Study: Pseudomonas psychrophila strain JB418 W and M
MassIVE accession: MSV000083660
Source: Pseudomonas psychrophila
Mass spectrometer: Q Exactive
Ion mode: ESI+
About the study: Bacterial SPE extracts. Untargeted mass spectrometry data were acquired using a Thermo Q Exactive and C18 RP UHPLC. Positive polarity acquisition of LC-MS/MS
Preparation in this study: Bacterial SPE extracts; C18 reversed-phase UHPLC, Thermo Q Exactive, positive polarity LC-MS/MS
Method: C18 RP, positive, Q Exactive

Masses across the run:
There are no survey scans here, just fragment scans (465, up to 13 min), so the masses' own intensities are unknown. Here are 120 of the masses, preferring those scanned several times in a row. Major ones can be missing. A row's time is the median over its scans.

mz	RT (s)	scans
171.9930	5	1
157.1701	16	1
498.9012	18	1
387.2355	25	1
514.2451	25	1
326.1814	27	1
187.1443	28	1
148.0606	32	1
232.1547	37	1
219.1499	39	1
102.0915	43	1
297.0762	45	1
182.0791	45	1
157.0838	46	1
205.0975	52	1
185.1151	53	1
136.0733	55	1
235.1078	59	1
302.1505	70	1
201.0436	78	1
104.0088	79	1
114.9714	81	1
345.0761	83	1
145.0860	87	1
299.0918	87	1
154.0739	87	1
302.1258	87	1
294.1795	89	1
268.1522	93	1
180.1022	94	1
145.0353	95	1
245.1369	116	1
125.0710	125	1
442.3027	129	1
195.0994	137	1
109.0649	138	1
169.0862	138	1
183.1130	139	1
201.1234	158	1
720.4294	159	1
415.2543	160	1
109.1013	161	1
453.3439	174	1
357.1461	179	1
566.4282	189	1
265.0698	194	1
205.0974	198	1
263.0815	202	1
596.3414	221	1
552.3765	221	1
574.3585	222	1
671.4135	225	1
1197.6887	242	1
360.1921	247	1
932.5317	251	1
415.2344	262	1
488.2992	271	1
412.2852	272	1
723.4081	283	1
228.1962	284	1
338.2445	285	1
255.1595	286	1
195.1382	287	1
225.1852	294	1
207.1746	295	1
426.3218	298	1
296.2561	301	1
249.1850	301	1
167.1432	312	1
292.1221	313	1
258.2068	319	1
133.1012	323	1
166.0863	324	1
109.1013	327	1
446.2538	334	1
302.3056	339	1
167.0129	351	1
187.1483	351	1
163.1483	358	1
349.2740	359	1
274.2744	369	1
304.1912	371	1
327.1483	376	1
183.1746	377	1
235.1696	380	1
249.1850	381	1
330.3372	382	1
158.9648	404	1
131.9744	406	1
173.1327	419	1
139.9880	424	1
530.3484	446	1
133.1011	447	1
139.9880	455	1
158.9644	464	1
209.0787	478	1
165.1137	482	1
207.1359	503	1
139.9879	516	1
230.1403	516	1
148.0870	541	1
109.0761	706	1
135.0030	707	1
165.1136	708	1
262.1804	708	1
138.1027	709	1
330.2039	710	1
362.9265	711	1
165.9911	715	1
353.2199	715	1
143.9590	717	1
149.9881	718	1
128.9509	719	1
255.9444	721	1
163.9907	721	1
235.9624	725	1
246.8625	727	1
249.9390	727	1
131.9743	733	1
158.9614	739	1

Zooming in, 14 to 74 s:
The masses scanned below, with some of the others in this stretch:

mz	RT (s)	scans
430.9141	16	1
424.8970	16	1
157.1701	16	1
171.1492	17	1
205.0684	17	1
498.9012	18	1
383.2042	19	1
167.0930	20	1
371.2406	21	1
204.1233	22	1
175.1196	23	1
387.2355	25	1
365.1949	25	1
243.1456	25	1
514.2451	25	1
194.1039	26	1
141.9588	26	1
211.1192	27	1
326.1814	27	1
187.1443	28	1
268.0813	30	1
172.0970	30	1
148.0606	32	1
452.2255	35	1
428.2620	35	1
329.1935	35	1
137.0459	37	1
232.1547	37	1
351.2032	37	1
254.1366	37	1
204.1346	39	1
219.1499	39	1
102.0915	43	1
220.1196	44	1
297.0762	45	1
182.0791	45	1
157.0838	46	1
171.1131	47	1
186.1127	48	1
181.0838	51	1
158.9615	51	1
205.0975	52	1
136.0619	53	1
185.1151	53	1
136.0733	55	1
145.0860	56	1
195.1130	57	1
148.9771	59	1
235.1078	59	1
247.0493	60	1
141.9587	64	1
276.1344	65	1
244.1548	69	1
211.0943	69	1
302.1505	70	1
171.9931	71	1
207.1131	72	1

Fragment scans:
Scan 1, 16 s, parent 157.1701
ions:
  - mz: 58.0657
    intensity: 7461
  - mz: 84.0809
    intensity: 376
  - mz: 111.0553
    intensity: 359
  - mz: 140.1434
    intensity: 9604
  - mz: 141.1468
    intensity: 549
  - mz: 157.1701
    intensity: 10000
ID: Neutral formula C9H20N2 ([M+H]+); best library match 4-Amino-2,2,6,6-tetramethylpyridine, SMILES CC1(C)CC(N)CC(C)(C)N1. Compound class: Piperidines.
Peaks:
- 58.0657: C3H8N+ (loss of C6H13N)
- 84.0809: C5H10N+ tetrahydropyridinium (piperidine type)
- 140.1434: C9H18N+ (loss of NH3)
- 157.1701: C9H21N2+ (precursor)

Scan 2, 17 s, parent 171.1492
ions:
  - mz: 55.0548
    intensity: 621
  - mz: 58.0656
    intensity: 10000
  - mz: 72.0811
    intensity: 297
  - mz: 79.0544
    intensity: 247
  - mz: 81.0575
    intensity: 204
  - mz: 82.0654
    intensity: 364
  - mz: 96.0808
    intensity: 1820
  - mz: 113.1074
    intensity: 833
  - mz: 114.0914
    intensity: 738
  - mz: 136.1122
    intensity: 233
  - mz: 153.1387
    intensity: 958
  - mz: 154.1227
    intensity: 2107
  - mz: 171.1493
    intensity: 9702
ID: Ion C9H19N2O+, likely [M+H]+ of C9H18N2O; structure open.
Peaks:
- 55.0548: C4H7+
- 58.0656: C3H8N+
- 96.0808: C6H10N+ (loss of C3H9NO)
- 113.1074: C6H13N2+ (loss of C3H6O)
- 114.0914: C6H12NO+ (loss of C3H7N)
- 153.1387: C9H17N2+ (loss of H2O)
- 154.1227: C9H16NO+ (loss of NH3)
- 171.1493: C9H19N2O+ (precursor)
Candidates for C9H18N2O [M+H]+, with the chance of each:
- 38% CC1(C)CC(=NO)CC(C)(C)N1
- 62% none of these

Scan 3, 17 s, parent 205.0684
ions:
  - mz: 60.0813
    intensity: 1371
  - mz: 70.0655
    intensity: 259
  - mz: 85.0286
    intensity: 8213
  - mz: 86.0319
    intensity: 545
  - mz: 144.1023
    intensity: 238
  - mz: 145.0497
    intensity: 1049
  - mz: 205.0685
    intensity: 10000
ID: Mannitol, OCC(O)C(O)C(O)C(O)CO or a close isomer (C6H14O6, [M+Na]+). Likely class: Organooxygen compounds.
Peaks:
- 85.0286: C4H5O2+
- 145.0497: C6H9O4+
- 205.0685: C6H14NaO6+ (precursor)

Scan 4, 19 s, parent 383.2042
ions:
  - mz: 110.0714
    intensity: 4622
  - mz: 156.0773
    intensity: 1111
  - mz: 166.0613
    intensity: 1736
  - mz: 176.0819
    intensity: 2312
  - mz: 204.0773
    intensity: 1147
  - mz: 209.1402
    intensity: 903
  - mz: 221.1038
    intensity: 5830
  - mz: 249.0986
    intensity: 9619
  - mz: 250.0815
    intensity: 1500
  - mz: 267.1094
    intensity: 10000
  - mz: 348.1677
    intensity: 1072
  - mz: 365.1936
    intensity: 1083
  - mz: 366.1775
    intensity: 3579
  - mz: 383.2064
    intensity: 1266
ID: Ion C16H27N6O5+, likely [M+H]+ of C16H26N6O5; structure open.
Peaks:
- 110.0714: C5H8N3+
- 156.0773: C6H10N3O2+
- 166.0613: C7H8N3O2+
- 176.0819: C9H10N3O+
- 204.0773: C10H10N3O2+
- 209.1402: C10H17N4O+
- 221.1038: C10H13N4O2+
- 249.0986: C11H13N4O3+
- 250.0815: C9H10N6O3+•
- 267.1094: C11H15N4O4+
- 348.1677: C16H22N5O4+ (loss of H2O + NH3)
- 365.1936: C16H25N6O4+ (loss of H2O)
- 366.1775: C16H24N5O5+ (loss of NH3)
- 383.2064: C16H27N6O5+ (precursor)
Candidates for C16H26N6O5 [M+H]+, with the chance of each:
- 22% CC(C)C(NC(=O)C(Cc1cnc[nH]1)NC(=O)C(N)CCC(=O)O)C(N)=O (in silico)
- 78% none of these

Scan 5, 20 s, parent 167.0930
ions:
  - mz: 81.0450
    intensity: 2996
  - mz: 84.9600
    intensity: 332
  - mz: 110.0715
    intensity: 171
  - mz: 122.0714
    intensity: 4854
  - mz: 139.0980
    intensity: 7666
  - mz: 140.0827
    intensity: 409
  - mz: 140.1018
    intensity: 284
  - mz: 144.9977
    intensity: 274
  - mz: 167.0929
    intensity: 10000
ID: Composition C7H11N4O+; not identified further.
Peaks:
- 81.0450: C4H5N2+ (loss of C3H6N2O)
- 122.0714: C6H8N3+ (loss of CH3NO)
- 139.0980: C6H11N4+ (loss of CO)
- 140.0827: C6H10N3O+ (loss of HCN)
- 167.0929: C7H11N4O+ (precursor)

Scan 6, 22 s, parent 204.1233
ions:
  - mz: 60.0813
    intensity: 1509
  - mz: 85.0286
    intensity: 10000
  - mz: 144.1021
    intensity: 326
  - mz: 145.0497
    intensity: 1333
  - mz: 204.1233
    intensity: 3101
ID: Putatively Acetylcarnitine (C9H18NO4, [M]+): CC(=O)OC(CC(=O)O)C[N+](C)(C)C Lipid shorthand: CAR 2:0. Class: Lipids and lipid-like molecules / Fatty Acyls.
Peaks:
- 60.0813: C3H10N+ protonated trimethylamine
- 85.0286: C4H5O2+ acylcarnitine marker
- 144.1021: C7H14NO2+ (loss of C2H4O2)
- 145.0497: C6H9O4+ (loss of C3H9N)
- 204.1233: C9H18NO4+ (precursor)

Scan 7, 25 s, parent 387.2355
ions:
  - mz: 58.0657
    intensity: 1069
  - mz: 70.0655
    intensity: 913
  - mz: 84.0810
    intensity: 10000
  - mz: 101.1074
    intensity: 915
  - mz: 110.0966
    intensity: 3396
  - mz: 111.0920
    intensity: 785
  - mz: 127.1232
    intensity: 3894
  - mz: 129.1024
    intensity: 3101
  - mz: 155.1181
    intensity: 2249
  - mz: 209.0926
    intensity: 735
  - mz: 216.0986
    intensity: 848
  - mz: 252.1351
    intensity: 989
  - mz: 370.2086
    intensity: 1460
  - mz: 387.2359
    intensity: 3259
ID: Best ion formula, uncertain: C16H31N6O5+.
Peaks:
- 58.0657: C3H8N+
- 70.0655: C4H8N+
- 84.0810: C5H10N+
- 101.1074: C5H13N2+
- 110.0966: C7H12N+
- 111.0920: C6H11N2+
- 127.1232: C7H15N2+
- 129.1024: C6H13N2O+
- 155.1181: C8H15N2O+
- 209.0926: C10H13N2O3+
- 216.0986: C8H14N3O4+
- 252.1351: C12H18N3O3+
- 370.2086: C16H28N5O5+ (loss of NH3)
- 387.2359: C16H31N6O5+ (precursor)

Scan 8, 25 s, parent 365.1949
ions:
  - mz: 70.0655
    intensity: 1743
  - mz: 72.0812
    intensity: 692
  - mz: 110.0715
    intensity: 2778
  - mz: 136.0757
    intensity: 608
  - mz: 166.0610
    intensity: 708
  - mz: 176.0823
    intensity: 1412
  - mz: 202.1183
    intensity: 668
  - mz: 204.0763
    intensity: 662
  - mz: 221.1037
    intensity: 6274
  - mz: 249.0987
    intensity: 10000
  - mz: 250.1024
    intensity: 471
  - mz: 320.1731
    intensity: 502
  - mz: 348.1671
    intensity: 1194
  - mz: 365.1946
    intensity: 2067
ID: Ion C16H25N6O4+, likely [M+H]+ of C16H24N6O4; structure open.
Peaks:
- 70.0655: C4H8N+
- 72.0812: C4H10N+
- 110.0715: C5H8N3+
- 136.0757: C8H10NO+
- 166.0610: C7H8N3O2+
- 176.0823: C9H10N3O+
- 202.1183: C8H16N3O3+
- 204.0763: C10H10N3O2+
- 221.1037: C10H13N4O2+
- 249.0987: C11H13N4O3+
- 348.1671: C16H22N5O4+ (loss of NH3)
- 365.1946: C16H25N6O4+ (precursor)
Candidates for C16H24N6O4 [M+H]+, with the chance of each:
- 27% CC(C)C(NC(=O)C(Cc1cnc[nH]1)NC(=O)C1CCC(=O)N1)C(N)=O
- 73% none of these

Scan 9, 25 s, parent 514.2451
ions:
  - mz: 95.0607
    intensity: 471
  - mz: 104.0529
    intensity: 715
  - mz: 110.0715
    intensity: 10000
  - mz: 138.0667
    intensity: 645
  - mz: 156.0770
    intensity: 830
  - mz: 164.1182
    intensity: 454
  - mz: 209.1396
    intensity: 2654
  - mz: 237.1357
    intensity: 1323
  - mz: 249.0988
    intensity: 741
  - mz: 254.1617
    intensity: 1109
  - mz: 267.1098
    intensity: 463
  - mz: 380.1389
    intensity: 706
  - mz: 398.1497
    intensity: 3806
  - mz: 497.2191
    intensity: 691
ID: Ion C21H36N7O6S+, likely [M+H]+ of C21H35N7O6S; structure open. Likely class: Polypeptides.
Peaks:
- 95.0607: C5H7N2+
- 104.0529: C4H10NS+
- 110.0715: C5H8N3+
- 138.0667: C6H8N3O+
- 156.0770: C6H10N3O2+
- 164.1182: C9H14N3+
- 209.1396: C10H17N4O+
- 237.1357: C11H17N4O2+
- 249.0988: C11H13N4O3+
- 254.1617: C11H20N5O2+
- 267.1098: C11H15N4O4+
- 380.1389: C16H22N5O4S+
- 398.1497: C16H24N5O5S+
- 497.2191: C21H33N6O6S+ (loss of NH3)
Candidates for C21H35N7O6S [M+H]+, with the chance of each:
- 18% CSCCC(N)C(=O)NC(CCC(=O)O)C(=O)NC(Cc1cnc[nH]1)C(=O)NC(C(N)=O)C(C)C (in silico)
- 82% none of these

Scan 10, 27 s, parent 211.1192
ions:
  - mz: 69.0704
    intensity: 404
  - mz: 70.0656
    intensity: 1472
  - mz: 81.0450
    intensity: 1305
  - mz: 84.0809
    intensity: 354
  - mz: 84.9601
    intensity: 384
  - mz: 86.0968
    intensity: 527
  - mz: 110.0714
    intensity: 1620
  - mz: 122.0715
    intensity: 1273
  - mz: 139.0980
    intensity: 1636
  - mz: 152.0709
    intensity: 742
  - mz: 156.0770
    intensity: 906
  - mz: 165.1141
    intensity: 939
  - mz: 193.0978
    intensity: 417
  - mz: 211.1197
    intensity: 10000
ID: Ion C9H15N4O2+, likely [M+H]+ of C9H14N4O2; structure open.
Peaks:
- 69.0704: C5H9+
- 70.0656: C4H8N+
- 81.0450: C4H5N2+
- 84.0809: C5H10N+
- 86.0968: C5H12N+
- 110.0714: C5H8N3+
- 122.0715: C6H8N3+ (loss of C3H7NO2)
- 139.0980: C6H11N4+ (loss of C3H4O2)
- 152.0709: C8H10NO2+ (loss of CH5N3)
- 156.0770: C6H10N3O2+ (loss of C3H5N)
- 165.1141: C8H13N4+ (loss of CH2O2)
- 211.1197: C9H15N4O2+ (precursor)
Candidates for C9H14N4O2 [M+H]+, with the chance of each:
- 19% Cc1ncc(CNC(=O)C(C)O)c(N)n1 (in silico)
- 81% none of these

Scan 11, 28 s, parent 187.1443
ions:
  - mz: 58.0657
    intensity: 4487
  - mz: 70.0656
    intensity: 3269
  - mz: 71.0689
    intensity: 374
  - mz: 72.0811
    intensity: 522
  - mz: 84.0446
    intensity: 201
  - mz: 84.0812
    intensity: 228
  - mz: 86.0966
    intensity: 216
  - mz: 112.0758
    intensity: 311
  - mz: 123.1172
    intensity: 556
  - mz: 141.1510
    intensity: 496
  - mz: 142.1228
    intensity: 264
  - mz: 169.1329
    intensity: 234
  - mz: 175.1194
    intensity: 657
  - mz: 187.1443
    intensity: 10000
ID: Composition C9H19N2O2+; not identified further.
Peaks:
- 58.0657: C3H8N+
- 70.0656: C4H8N+
- 72.0811: C4H10N+
- 84.0446: C4H6NO+
- 84.0812: C5H10N+
- 86.0966: C5H12N+
- 112.0758: C6H10NO+ (loss of C3H9NO)
- 142.1228: C8H16NO+ (loss of CH3NO)
- 169.1329: C9H17N2O+ (loss of H2O)
- 187.1443: C9H19N2O2+ (precursor)

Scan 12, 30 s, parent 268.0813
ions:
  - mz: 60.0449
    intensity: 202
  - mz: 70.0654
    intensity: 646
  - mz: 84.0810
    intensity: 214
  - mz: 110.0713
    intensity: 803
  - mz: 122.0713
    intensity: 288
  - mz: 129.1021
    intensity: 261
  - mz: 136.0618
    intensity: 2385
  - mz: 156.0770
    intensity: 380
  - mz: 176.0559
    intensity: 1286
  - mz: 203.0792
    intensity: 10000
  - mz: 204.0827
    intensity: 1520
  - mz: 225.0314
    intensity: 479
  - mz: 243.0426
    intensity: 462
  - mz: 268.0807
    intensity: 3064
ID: Low-mass fragments fit 136.0618 C5H6N5+, 110.0713 C5H8N3+, 70.0654 C4H8N+. Often a marker: 136.0618 (protonated adenine); isomers are possible. Tentative formulas, best first: C12H14NO6+ 0.41.

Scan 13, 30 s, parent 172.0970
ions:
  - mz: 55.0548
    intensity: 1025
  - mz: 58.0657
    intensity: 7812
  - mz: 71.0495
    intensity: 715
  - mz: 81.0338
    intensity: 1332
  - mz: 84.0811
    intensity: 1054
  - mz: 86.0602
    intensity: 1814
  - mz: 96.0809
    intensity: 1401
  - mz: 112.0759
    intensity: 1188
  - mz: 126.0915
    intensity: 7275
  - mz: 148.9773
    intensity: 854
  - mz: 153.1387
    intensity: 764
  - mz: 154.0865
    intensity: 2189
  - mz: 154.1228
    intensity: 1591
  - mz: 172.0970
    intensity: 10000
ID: Composition C8H14NO3+; not identified further.
Peaks:
- 55.0548: C4H7+
- 58.0657: C3H8N+
- 71.0495: C4H7O+
- 81.0338: C5H5O+ (loss of C3H9NO2)
- 84.0811: C5H10N+ (loss of C3H4O3)
- 86.0602: C4H8NO+ (loss of C4H6O2)
- 96.0809: C6H10N+ (loss of C2H4O3)
- 112.0759: C6H10NO+ (loss of C2H4O2)
- 126.0915: C7H12NO+ (loss of CH2O2)
- 154.0865: C8H12NO2+ (loss of H2O)
- 172.0970: C8H14NO3+ (precursor)

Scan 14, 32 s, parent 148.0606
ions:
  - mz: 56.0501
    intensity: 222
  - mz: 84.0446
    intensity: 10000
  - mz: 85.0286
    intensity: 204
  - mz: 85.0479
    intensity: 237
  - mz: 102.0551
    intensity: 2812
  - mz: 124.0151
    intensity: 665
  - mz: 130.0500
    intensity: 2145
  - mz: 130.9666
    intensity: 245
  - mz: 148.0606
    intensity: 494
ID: [M+H]+, C5H9NO4, NC(CCC(=O)O)C(=O)O, glutamic acid [level 2].
Peaks:
- 56.0501: C3H6N+ (loss of C2H4O4)
- 84.0446: C4H6NO+ (loss of CH2O2 + H2O)
- 85.0286: C4H5O2+ (loss of CH5NO2)
- 102.0551: C4H8NO2+ (loss of CH2O2)
- 130.0500: C5H8NO3+ (loss of H2O)
- 148.0606: C5H10NO4+ (precursor)

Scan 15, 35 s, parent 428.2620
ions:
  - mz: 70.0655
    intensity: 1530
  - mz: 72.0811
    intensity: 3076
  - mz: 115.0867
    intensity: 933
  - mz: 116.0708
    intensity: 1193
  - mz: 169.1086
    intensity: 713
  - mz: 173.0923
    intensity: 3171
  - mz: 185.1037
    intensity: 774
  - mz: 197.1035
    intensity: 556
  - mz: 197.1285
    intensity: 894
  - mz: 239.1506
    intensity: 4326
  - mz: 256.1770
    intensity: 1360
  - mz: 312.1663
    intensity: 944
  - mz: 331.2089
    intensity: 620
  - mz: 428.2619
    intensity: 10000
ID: Ion C18H34N7O5+, likely [M+H]+ of C18H33N7O5; structure open. Likely class: Polypeptides.
Peaks:
- 70.0655: C4H8N+
- 72.0811: C4H10N+
- 115.0867: C5H11N2O+
- 116.0708: C5H10NO2+
- 169.1086: C7H13N4O+
- 173.0923: C7H13N2O3+
- 185.1037: C7H13N4O2+
- 197.1035: C8H13N4O2+
- 197.1285: C10H17N2O2+
- 239.1506: C11H19N4O2+
- 256.1770: C11H22N5O2+
- 312.1663: C13H22N5O4+
- 331.2089: C13H27N6O4+ (loss of C5H7NO)
- 428.2619: C18H34N7O5+ (precursor)
Candidates for C18H33N7O5 [M+H]+, with the chance of each:
- 17% CC(C)C(N)C(=O)NC(CCCNC(=N)N)C(=O)NCC(=O)N1CCCC1C(=O)O (in silico)
- 83% none of these

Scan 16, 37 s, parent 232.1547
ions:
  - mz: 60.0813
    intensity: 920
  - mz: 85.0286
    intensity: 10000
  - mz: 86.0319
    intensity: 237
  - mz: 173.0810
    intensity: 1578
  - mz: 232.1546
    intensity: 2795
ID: acylcarnitine; CAR 4:0; C11H21NO4; [M+H]+. The spectrum gives chain length, not branching or attachment site.
Peaks:
- 60.0813: C3H10N+
- 85.0286: C4H5O2+
- 173.0810: C8H13O4+ (loss of C3H9N)
- 232.1546: C11H22NO4+ (precursor)

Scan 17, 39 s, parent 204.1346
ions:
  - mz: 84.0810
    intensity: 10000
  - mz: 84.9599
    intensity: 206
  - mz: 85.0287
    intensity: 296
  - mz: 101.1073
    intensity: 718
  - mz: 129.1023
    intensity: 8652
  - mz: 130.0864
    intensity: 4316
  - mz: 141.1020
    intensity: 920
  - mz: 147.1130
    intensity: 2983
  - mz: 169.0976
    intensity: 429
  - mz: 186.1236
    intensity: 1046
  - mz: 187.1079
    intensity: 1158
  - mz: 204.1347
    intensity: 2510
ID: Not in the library, but it fragments like N2-Formyl Lysine (NCCCCC(N=CO)C(=O)O) offset by +29.0265 = +CH3N. Formula C8H17N3O3, [M+H]+.
Peaks:
- 84.0810: C5H10N+
- 101.1073: C5H13N2+
- 129.1023: C6H13N2O+ (loss of C2H5NO2)
- 130.0864: C6H12NO2+ (loss of C2H6N2O)
- 141.1020: C7H13N2O+ (loss of CH5NO2)
- 147.1130: C6H15N2O2+ (loss of C2H3NO)
- 169.0976: C8H13N2O2+ (loss of H2O + NH3)
- 186.1236: C8H16N3O2+ (loss of H2O)
- 187.1079: C8H15N2O3+ (loss of NH3)
- 204.1347: C8H18N3O3+ (precursor)

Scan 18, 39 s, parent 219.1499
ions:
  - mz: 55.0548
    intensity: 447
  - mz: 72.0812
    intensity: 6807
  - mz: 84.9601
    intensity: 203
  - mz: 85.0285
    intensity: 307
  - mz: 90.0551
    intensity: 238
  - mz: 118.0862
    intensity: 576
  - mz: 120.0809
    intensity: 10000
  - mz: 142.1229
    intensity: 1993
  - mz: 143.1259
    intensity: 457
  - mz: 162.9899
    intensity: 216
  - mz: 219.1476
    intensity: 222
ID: Composition C13H19N2O+; not identified further.
Peaks:
- 55.0548: C4H7+
- 72.0812: C4H10N+
- 120.0809: C8H10N+ (loss of C5H9NO)
- 142.1229: C8H16NO+ (loss of C5H3N)
- 219.1476: C13H19N2O+ (precursor)

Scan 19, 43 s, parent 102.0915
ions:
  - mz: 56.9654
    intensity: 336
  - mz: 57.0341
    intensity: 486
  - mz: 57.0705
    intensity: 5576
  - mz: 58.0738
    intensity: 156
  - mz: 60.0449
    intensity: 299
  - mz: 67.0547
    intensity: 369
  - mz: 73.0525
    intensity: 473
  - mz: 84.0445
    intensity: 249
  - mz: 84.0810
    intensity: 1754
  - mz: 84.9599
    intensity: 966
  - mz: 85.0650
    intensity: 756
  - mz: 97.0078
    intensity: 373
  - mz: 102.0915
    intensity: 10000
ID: Composition C5H12NO+; not identified further.
Peaks:
- 57.0341: C3H5O+ (loss of C2H7N)
- 57.0705: C4H9+ (loss of CH3NO)
- 60.0449: C2H6NO+ (loss of C3H6)
- 67.0547: C5H7+ (loss of H2O + NH3)
- 84.0810: C5H10N+ (loss of H2O)
- 85.0650: C5H9O+ (loss of NH3)
- 102.0915: C5H12NO+ (precursor)

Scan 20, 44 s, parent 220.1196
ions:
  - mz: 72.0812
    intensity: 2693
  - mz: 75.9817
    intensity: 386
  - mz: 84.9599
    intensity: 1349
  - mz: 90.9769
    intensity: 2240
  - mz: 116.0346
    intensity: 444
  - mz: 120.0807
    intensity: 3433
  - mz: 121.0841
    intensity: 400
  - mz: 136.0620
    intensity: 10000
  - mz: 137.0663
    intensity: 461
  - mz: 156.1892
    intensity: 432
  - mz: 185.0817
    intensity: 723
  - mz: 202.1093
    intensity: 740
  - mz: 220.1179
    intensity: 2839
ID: Likely Zeatin, CC(=CCNc1nc[nH]c2ncnc1-2)CO (C10H13N5O, [M+H]+). Likely class: Imidazopyrimidines.
Peaks:
- 72.0812: C4H10N+
- 120.0807: C8H10N+
- 136.0620: C5H6N5+ protonated adenine
- 185.0817: C10H9N4+ (loss of H2O + NH3)
- 202.1093: C10H12N5+ (loss of H2O)
- 220.1179: C10H14N5O+ (precursor)
Candidates for C10H13N5O [M+H]+, with the chance of each:
- 89% Zeatin, CC(=CCNc1nc[nH]c2ncnc1-2)CO
- 11% none of these

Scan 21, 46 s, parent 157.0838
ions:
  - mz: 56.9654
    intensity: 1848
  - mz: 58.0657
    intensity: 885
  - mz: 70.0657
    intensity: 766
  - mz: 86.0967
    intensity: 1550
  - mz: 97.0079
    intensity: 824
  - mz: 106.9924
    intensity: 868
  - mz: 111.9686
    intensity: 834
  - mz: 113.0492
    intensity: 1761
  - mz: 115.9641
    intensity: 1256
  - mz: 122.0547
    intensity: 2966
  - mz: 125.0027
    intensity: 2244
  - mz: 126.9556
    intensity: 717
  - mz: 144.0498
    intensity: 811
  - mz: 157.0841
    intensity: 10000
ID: No annotation.

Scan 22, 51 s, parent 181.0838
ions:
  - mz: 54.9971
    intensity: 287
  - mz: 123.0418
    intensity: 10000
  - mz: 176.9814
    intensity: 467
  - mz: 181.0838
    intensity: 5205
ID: Best ion formula, uncertain: C8H14NaO3+.
Peaks:
- 123.0418: C5H8NaO2+ (loss of C3H6O)
- 181.0838: C8H14NaO3+ (precursor)

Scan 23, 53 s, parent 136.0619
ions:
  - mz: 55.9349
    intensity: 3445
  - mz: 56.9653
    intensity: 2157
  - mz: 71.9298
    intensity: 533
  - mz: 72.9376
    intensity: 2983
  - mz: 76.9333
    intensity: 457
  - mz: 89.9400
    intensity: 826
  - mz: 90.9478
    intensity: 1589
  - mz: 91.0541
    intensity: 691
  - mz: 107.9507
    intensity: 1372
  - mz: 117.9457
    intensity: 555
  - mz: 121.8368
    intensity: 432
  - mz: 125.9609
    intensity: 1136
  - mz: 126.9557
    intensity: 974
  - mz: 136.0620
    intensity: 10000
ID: Likely inorganic or metal-containing ion.

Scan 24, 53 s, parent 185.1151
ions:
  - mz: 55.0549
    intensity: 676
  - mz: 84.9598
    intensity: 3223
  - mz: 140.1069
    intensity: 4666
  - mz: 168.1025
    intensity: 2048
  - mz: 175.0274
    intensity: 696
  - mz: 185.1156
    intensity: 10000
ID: Low-mass fragments fit 140.1069 C8H14NO+.

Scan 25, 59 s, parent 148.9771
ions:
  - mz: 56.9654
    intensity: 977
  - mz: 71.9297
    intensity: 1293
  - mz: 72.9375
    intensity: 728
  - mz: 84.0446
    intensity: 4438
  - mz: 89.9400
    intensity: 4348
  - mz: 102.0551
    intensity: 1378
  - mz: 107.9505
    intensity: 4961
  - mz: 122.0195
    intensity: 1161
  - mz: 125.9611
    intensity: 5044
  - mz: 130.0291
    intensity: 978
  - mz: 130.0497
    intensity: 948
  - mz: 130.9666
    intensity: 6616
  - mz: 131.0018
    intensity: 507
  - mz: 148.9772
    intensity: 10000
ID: Reads as iron adduct ion (FeC2H7NO3+).

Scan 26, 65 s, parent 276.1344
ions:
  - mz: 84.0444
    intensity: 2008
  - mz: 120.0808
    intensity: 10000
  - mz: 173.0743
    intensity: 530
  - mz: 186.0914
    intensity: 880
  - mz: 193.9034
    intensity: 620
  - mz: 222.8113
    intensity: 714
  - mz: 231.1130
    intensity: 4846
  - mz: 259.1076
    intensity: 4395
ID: Composition C14H18N3O3+; not identified further. Likely class: Carboxylic acids and derivatives.
Peaks:
- 84.0444: C4H6NO+
- 120.0808: C8H10N+
- 186.0914: C12H12NO+ (loss of C2H6N2O2)
- 231.1130: C13H15N2O2+ (loss of CH3NO)
- 259.1076: C14H15N2O3+ (loss of NH3)

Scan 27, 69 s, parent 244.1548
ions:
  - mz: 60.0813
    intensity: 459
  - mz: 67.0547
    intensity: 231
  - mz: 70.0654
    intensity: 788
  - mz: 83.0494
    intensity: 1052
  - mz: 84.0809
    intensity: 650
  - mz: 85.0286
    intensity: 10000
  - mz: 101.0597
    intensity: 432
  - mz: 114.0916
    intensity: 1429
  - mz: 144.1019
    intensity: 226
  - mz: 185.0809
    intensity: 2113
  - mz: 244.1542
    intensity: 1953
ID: C12H22NO4, seen as [M]+: CAR 5:1.
Peaks:
- 60.0813: C3H10N+
- 83.0494: C5H7O+
- 85.0286: C4H5O2+
- 101.0597: C5H9O2+
- 144.1019: C7H14NO2+
- 185.0809: C9H13O4+ (loss of C3H9N)
- 244.1542: C12H22NO4+ (precursor)

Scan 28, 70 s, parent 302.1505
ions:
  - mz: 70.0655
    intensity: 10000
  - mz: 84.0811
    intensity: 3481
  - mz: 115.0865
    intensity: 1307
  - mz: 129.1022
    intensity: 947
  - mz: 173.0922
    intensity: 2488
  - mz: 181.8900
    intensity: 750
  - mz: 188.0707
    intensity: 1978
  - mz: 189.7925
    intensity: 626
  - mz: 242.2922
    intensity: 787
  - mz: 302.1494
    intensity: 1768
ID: [M+H]+ of C16H19N3O3; a weak lead is prolyltryptophan, O=C(O)C(Cc1c[nH]c2ccccc12)NC(=O)C1CCCN1 or something close to it. Likely class: Carboxylic acids and derivatives.
Peaks:
- 70.0655: C4H8N+
- 84.0811: C5H10N+
- 115.0865: C5H11N2O+
- 129.1022: C6H13N2O+
- 173.0922: C7H13N2O3+
- 188.0707: C11H10NO2+
- 302.1494: C16H20N3O3+ (precursor)

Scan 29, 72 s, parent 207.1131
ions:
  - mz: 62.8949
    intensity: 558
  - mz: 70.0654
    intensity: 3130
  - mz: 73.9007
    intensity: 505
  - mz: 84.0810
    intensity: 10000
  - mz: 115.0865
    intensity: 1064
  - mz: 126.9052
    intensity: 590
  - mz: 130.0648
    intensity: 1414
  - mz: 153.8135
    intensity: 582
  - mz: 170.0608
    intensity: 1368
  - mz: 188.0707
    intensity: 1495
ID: Composition C11H15N2O2+; not identified further.
Peaks:
- 70.0654: C4H8N+
- 84.0810: C5H10N+
- 115.0865: C5H11N2O+ (loss of C6H4O)
- 130.0648: C9H8N+ (loss of C2H7NO2)
Candidates for C11H11NO2 [M+NH4]+, with the chance of each:
- 26% Indole-3-propionic acid, O=C(O)CCc1c[nH]c2ccccc12
- 74% none of these

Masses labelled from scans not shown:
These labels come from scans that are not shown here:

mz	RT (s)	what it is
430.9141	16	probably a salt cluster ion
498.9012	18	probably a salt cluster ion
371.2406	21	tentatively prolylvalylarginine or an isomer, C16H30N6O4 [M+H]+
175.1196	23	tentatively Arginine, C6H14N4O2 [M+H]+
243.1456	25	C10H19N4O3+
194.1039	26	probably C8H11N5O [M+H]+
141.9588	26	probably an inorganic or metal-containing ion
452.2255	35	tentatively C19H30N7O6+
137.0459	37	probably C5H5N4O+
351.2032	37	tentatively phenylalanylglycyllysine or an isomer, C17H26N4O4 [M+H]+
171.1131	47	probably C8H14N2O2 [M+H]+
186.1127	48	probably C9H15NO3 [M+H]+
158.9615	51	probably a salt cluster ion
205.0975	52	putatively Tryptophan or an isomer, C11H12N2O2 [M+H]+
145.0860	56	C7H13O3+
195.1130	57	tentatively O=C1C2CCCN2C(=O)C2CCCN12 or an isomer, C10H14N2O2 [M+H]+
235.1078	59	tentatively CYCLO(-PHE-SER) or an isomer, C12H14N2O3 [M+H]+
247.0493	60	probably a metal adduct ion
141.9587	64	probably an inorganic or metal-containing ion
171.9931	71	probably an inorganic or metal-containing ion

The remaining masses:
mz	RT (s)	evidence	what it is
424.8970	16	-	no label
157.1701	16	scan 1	putatively 4-Amino-2,2,6,6-tetramethylpyridine, C9H20N2 [M+H]+, usually a lab contaminant
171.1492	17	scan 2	probably C9H18N2O [M+H]+
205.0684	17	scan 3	Mannitol or an isomer, C6H14O6 [M+Na]+
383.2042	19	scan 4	probably C16H26N6O5 [M+H]+
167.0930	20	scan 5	C7H11N4O+
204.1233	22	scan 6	putatively Acetylcarnitine, C9H18NO4 [M]+
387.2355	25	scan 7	tentatively C16H31N6O5+
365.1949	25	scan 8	probably C16H24N6O4 [M+H]+
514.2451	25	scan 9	probably C21H35N7O6S [M+H]+
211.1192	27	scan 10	probably C9H14N4O2 [M+H]+
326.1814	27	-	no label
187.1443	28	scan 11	C9H19N2O2+
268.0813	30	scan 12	no label
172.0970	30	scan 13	C8H14NO3+
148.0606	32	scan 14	putatively glutamic acid, C5H9NO4 [M+H]+
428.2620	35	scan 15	probably C18H33N7O5 [M+H]+
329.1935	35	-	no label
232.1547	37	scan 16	CAR 4:0, C11H21NO4 [M+H]+
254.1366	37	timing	probably [M+Na]+ of the molecule that gives 232.1547 (CAR 4:0)
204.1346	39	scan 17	probably C8H17N3O3 [M+H]+
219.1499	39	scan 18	C13H19N2O+
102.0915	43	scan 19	C5H12NO+
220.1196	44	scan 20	likely Zeatin, C10H13N5O [M+H]+
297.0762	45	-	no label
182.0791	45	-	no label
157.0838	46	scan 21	no label
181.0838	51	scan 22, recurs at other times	tentatively C8H14NaO3+ (perhaps background, or a peak's tail)
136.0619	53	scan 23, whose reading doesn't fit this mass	no label
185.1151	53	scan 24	no label
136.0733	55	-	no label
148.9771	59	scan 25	probably an iron adduct ion
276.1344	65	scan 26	C14H18N3O3+
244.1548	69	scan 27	putatively CAR 5:1, C12H22NO4 [M]+
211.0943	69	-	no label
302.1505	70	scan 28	tentatively prolyltryptophan or an isomer, C16H19N3O3 [M+H]+
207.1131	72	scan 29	C11H15N2O2+

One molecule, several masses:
- At 37 s, 2 masses probably come from one molecule, CAR 4:0 (C11H21NO4): 232.1547 [M+H]+ and 254.1366 [M+Na]+.